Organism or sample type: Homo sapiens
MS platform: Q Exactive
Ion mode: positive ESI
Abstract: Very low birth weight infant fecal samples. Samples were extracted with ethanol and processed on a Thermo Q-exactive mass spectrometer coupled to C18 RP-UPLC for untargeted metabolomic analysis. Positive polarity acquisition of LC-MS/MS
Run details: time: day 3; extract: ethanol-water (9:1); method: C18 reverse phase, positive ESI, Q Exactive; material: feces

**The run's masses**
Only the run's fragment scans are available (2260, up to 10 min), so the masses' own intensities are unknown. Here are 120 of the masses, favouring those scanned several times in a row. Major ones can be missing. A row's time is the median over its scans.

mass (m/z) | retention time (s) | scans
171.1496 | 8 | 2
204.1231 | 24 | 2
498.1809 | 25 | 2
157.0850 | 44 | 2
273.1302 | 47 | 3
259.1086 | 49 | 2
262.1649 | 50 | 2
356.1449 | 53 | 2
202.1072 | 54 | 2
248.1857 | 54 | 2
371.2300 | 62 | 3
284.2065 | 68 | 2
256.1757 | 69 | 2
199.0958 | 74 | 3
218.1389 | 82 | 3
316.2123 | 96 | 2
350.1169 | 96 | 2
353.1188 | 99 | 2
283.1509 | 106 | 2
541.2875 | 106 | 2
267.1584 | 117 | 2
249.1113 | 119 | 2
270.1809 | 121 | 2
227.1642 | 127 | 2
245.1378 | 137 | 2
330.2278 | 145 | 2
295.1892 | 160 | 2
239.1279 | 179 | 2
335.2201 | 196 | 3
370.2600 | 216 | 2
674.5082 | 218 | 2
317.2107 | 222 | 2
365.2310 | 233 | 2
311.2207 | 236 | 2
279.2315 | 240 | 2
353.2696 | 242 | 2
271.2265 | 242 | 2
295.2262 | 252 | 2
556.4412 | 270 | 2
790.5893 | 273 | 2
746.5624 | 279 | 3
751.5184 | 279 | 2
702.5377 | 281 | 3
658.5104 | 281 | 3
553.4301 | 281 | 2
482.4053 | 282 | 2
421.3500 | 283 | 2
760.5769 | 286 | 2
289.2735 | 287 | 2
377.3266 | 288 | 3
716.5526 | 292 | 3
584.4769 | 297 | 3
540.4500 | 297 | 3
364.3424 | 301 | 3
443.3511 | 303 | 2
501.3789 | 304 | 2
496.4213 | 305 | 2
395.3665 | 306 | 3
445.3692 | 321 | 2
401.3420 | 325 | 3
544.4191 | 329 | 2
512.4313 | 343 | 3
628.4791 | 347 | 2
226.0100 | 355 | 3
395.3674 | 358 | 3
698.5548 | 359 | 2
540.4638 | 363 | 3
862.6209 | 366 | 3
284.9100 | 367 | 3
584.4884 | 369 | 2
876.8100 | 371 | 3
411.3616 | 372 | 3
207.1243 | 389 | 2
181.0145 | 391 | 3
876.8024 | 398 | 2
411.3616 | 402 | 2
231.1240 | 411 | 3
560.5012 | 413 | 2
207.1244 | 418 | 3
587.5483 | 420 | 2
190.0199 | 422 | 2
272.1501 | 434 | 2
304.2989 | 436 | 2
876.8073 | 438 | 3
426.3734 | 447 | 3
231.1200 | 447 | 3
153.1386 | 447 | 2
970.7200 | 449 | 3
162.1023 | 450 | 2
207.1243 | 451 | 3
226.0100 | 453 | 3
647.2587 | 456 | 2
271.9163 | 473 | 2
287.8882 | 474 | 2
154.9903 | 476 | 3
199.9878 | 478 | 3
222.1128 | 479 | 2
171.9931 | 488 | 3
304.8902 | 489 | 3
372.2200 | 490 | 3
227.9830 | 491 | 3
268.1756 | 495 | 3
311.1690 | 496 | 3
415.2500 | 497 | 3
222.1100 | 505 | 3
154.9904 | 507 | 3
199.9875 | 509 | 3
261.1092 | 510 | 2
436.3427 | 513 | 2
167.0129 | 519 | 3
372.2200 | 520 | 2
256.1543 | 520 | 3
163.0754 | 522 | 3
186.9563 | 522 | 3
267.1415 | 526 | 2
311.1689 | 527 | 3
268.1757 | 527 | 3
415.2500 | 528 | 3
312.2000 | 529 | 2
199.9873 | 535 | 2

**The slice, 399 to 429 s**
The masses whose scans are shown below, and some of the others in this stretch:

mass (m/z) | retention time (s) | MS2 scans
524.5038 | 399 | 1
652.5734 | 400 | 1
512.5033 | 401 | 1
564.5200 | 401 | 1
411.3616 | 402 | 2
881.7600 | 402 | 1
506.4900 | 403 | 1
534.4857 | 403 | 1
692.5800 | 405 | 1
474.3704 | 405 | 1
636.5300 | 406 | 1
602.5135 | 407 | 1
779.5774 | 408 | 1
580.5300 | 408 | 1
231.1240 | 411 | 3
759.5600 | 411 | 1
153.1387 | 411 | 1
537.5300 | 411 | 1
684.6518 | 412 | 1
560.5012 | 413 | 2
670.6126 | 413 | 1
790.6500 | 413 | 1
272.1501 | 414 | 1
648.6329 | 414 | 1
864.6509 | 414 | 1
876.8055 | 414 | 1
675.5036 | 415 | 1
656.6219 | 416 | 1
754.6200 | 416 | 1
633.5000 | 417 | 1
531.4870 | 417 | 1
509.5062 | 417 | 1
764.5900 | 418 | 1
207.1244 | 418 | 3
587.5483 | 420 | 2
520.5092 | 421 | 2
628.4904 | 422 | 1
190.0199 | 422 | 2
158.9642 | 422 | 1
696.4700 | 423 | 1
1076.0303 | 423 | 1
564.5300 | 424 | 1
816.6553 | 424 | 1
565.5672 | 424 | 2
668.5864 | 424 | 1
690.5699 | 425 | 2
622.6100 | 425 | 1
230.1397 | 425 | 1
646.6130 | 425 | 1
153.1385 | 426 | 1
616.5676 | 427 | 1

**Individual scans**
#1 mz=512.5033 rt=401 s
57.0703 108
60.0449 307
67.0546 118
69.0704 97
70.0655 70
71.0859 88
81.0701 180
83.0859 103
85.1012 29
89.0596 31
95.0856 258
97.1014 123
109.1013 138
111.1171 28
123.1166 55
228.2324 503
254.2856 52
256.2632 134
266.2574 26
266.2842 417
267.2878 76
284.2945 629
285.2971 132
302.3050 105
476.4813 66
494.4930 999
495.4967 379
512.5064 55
Assigned ions: 494.4930 C32H64NO2+, 284.2945 C18H38NO+, 266.2842 C18H36N+, 228.2324 C14H30NO+. Level 3: C32H65NO3 | [M+H]+ | Cer 32:0;O2 or isomer.

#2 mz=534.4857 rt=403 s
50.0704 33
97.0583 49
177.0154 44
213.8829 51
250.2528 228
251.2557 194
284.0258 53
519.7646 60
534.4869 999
Elutes with scan 1, and together they fit one molecule, C32H65NO3, as [M+H]+ there and [M+Na]+ here. That would make the ion C32H65NNaO3+.

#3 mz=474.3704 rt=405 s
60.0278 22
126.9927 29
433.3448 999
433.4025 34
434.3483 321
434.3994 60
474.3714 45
Tentative formulas, best first: C28H48N3O3+ 0.10. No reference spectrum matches.

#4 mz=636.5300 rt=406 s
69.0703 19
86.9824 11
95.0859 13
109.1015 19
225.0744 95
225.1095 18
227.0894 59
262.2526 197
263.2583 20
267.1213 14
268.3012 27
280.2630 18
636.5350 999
Best ion formula, uncertain: C39H71O6+. The selected precursor is its M+1 isotope peak.

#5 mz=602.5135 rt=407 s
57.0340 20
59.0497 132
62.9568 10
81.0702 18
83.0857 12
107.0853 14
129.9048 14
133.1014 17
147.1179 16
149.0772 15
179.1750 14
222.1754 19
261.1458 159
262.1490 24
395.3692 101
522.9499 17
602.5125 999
Probably Cer 36:2;O3, C36H69NO4, as [M+Na]+. This ion alone may not settle the call. (p = 0.80)

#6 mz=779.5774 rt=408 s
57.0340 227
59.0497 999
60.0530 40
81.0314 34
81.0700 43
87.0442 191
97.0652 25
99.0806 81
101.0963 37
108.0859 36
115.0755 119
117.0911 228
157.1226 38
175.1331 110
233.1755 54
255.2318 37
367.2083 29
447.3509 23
By mass alone: 87.0442 C4H7O2+, 59.0497 C3H7O+, 57.0340 C3H5O+. Formula: undetermined. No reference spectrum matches.

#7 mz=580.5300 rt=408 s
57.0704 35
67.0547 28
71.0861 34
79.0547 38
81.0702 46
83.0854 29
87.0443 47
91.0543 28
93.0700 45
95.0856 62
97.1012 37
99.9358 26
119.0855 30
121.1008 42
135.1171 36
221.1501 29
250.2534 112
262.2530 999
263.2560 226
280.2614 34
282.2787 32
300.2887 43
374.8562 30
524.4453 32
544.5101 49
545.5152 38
Comes out with scan 5, and together they fit one molecule, C36H69NO4, as [M+Na]+ there and [M+H]+ here. That would make the ion C36H70NO4+.

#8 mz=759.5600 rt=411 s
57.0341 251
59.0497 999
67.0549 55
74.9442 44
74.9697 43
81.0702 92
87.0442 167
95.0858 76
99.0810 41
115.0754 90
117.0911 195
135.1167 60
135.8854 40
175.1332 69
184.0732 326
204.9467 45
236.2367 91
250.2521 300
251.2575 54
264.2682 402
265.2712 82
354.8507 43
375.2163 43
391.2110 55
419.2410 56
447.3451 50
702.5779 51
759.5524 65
By mass alone: 95.0858 C7H11+, 87.0442 C4H7O2+, 81.0702 C6H9+, 59.0497 C3H7O+, 57.0341 C3H5O+. Formula: undetermined. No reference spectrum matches.

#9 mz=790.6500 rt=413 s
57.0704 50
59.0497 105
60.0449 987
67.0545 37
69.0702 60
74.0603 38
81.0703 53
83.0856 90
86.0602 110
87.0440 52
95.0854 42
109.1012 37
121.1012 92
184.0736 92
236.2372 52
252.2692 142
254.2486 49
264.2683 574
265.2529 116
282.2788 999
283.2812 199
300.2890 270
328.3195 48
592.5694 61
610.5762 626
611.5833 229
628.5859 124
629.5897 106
By mass alone: 121.1012 C9H13+, 86.0602 C4H8NO+, 83.0856 C6H11+, 60.0449 C2H6NO+, 59.0497 C3H7O+. Formula: undetermined. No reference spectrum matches.

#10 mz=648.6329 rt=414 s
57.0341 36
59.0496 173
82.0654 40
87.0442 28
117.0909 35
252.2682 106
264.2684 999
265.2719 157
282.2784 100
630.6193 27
A weak lead: Cer 42:2;O2, C42H81NO3, [M+H]+. (p = 0.59)

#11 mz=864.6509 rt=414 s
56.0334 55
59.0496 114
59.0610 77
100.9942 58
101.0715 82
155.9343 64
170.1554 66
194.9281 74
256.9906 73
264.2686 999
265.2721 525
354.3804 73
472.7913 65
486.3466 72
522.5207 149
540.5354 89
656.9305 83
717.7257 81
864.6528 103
By mass alone: 101.0715 C4H9N2O+, 59.0610 C2H7N2+, 59.0496 C3H7O+. Formula: undetermined. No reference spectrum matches.

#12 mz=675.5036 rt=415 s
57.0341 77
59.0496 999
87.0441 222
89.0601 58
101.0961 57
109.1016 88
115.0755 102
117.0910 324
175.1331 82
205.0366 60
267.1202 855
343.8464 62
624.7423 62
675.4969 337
By mass alone: 109.1016 C8H13+, 89.0601 C4H9O2+, 87.0441 C4H7O2+, 59.0496 C3H7O+, 57.0341 C3H5O+. Formula: undetermined. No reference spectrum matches.

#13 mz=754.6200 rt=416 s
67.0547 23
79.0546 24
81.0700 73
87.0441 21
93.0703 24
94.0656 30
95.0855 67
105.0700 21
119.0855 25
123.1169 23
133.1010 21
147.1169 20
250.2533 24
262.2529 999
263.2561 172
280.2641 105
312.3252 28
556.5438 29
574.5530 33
Fragment formulas: 280.2641 C18H34NO+, 262.2529 C18H32N+, 95.0855 C7H11+, 81.0700 C6H9+. A weak lead: HexCer 38:2;O2, C44H83NO8, [M+H]+. (p = 0.65)

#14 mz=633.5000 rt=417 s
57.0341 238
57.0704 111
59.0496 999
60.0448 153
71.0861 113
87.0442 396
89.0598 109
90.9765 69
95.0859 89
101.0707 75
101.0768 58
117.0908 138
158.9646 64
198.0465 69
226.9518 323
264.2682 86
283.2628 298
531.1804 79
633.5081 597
By mass alone: 87.0442 C4H7O2+, 71.0861 C5H11+, 60.0448 C2H6NO+, 59.0496 C3H7O+, 57.0341 C3H5O+. Formula: undetermined. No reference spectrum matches.

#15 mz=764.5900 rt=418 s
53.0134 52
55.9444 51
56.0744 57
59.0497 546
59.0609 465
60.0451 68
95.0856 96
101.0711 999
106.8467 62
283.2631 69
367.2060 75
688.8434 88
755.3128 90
By mass alone: 101.0711 C4H9N2O+, 95.0856 C7H11+, 60.0451 C2H6NO+, 59.0609 C2H7N2+, 59.0497 C3H7O+. Formula: undetermined. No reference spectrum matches.

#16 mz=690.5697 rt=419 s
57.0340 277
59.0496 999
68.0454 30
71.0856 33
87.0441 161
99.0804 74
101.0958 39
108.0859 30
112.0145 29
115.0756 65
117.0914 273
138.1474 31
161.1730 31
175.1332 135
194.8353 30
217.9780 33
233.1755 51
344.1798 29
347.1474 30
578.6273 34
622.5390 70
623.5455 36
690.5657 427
By mass alone: 117.0914 C6H13O2+, 87.0441 C4H7O2+, 59.0496 C3H7O+, 57.0340 C3H5O+. Tentative formulas, best first: C42H76NO6+ 0.28. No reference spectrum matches.

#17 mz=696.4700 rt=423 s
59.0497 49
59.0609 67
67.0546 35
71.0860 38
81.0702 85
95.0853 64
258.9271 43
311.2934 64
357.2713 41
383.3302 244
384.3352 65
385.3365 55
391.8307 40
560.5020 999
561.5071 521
By mass alone: 95.0853 C7H11+, 81.0702 C6H9+, 59.0609 C2H7N2+. Formula: undetermined. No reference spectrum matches.

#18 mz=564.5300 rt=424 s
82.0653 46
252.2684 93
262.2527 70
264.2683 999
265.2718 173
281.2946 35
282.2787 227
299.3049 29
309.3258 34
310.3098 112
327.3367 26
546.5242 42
Peaks explained: 310.3098 C20H40NO+, 282.2787 C18H36NO+, 264.2683 C18H34N+. Likely formula C36H69NO3 ([M+H]+, ion C36H70NO3+). (p = 0.99) Likely class: Sphingolipids.

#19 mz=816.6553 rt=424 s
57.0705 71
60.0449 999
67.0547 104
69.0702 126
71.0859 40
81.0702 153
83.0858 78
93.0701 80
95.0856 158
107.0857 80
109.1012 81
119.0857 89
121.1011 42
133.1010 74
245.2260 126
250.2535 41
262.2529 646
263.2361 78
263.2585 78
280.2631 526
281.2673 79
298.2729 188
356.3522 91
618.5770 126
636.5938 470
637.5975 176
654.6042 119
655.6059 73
Neutral losses: C6H10O5 to 654.6042, C6H12O6 to 636.5938. Assigned product ions: 262.2529 C18H32N+, 60.0449 C2H6NO+. Best ion formula, uncertain: C46H90NO10+. (p = 0.71)

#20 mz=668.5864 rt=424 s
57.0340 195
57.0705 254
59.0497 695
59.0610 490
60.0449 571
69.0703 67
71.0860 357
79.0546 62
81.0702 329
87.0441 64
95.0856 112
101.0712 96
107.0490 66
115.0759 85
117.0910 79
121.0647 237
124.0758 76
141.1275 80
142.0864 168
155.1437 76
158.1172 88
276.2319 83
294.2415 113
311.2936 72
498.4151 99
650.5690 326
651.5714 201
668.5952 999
By mass alone: 81.0702 C6H9+, 71.0860 C5H11+, 60.0449 C2H6NO+, 59.0610 C2H7N2+, 59.0497 C3H7O+. Formula: undetermined. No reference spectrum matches.

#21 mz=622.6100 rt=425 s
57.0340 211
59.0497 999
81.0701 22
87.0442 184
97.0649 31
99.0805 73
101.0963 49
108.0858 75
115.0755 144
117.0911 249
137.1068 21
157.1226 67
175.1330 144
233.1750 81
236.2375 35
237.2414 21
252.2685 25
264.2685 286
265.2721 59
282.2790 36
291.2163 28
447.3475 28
Likely formula C40H79NO3 ([M+H]+, ion C40H80NO3+). A better scan would help confirm this. (p = 0.77)

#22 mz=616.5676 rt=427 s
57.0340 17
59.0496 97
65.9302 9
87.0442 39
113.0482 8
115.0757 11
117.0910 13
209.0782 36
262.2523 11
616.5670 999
By mass alone: 87.0442 C4H7O2+, 59.0496 C3H7O+, 57.0340 C3H5O+. Formula: undetermined. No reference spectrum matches.

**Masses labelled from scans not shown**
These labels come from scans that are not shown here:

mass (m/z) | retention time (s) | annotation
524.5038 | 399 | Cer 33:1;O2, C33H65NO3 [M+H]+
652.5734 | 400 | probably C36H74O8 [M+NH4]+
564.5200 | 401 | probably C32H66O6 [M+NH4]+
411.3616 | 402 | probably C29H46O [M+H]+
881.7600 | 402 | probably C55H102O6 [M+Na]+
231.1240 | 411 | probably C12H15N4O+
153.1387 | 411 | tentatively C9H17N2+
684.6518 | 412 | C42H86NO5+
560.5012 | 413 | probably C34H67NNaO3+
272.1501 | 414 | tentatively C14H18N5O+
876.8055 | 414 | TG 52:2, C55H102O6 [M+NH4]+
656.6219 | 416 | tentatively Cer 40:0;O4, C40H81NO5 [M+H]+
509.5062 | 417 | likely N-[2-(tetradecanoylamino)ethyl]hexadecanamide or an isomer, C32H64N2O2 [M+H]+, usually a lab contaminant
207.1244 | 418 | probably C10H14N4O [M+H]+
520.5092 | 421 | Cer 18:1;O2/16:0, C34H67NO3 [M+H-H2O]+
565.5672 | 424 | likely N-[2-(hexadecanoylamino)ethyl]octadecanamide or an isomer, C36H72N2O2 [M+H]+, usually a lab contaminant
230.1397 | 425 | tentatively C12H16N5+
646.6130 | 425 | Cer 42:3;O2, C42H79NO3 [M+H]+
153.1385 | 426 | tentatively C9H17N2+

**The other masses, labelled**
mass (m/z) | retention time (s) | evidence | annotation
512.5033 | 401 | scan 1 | tentatively Cer 32:0;O2 or an isomer, C32H65NO3 [M+H]+
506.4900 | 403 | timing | probably [M+H-H2O]+ of the molecule that gives 524.5038 (Cer 33:1;O2)
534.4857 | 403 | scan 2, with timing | probably [M+Na]+ of the molecule that gives 512.5033 (tentatively Cer 32:0;O2 or an isomer)
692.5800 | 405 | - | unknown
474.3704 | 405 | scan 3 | unknown
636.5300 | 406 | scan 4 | perhaps an isotope peak of C39H71O6+
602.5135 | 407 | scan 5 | likely Cer 36:2;O3, C36H69NO4 [M+Na]+
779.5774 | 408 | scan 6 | unknown
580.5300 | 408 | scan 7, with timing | probably [M+H]+ of the molecule that gives 602.5135 (likely Cer 36:2;O3)
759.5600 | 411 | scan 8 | unknown
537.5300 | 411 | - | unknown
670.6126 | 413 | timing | probably [M+Na]+ of the molecule that gives 648.6329 (tentatively Cer 42:2;O2)
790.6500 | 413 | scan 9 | unknown
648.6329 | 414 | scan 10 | tentatively Cer 42:2;O2, C42H81NO3 [M+H]+
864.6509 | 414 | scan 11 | unknown
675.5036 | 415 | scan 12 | unknown
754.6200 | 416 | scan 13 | tentatively HexCer 38:2;O2, C44H83NO8 [M+H]+
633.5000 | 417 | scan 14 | unknown
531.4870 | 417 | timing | probably [M+Na]+ of the molecule that gives 509.5062 (C32H64N2O2), usually a lab contaminant
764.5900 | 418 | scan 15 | unknown
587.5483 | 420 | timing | probably [M+Na]+ of the molecule that gives 565.5672 (likely N-[2-(hexadecanoylamino)ethyl]octadecanamide or an isomer), usually a lab contaminant
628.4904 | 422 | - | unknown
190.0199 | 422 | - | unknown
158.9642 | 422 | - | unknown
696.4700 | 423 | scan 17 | unknown
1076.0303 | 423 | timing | probably [2M+H]+ of the molecule that gives 520.5092 (Cer 18:1;O2/16:0)
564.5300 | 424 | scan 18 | probably C36H69NO3 [M+H]+
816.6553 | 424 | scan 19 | tentatively C46H90NO10+
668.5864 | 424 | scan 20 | unknown
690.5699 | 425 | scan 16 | unknown
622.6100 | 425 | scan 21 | probably C40H79NO3 [M+H]+
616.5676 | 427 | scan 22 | unknown

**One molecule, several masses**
- At 399 s, 2 masses probably come from one molecule, Cer 33:1;O2 (C33H65NO3): 524.5038 [M+H]+ and 506.4900 [M+H-H2O]+.
- At 401 s, 2 masses probably come from one molecule, tentatively Cer 32:0;O2 or an isomer (C32H65NO3): 512.5033 [M+H]+ and 534.4857 [M+Na]+.
- At 407 s, 2 masses probably come from one molecule, likely Cer 36:2;O3 (C36H69NO4): 602.5135 [M+Na]+ and 580.5300 [M+H]+.
- At 414 s, 2 masses probably come from one molecule, tentatively Cer 42:2;O2 (C42H81NO3): 648.6329 [M+H]+ and 670.6126 [M+Na]+.
- At 417 s, 2 masses probably come from one molecule, likely N-[2-(tetradecanoylamino)ethyl]hexadecanamide or an isomer (C32H64N2O2), usually a lab contaminant: 509.5062 [M+H]+ and 531.4870 [M+Na]+.
- At 421 s, 2 masses probably come from one molecule, Cer 18:1;O2/16:0 (C34H67NO3): 520.5092 [M+H-H2O]+ and 1076.0303 [2M+H]+.
- At 424 s, 2 masses probably come from one molecule, likely N-[2-(hexadecanoylamino)ethyl]octadecanamide or an isomer (C36H72N2O2), usually a lab contaminant: 565.5672 [M+H]+ and 587.5483 [M+Na]+.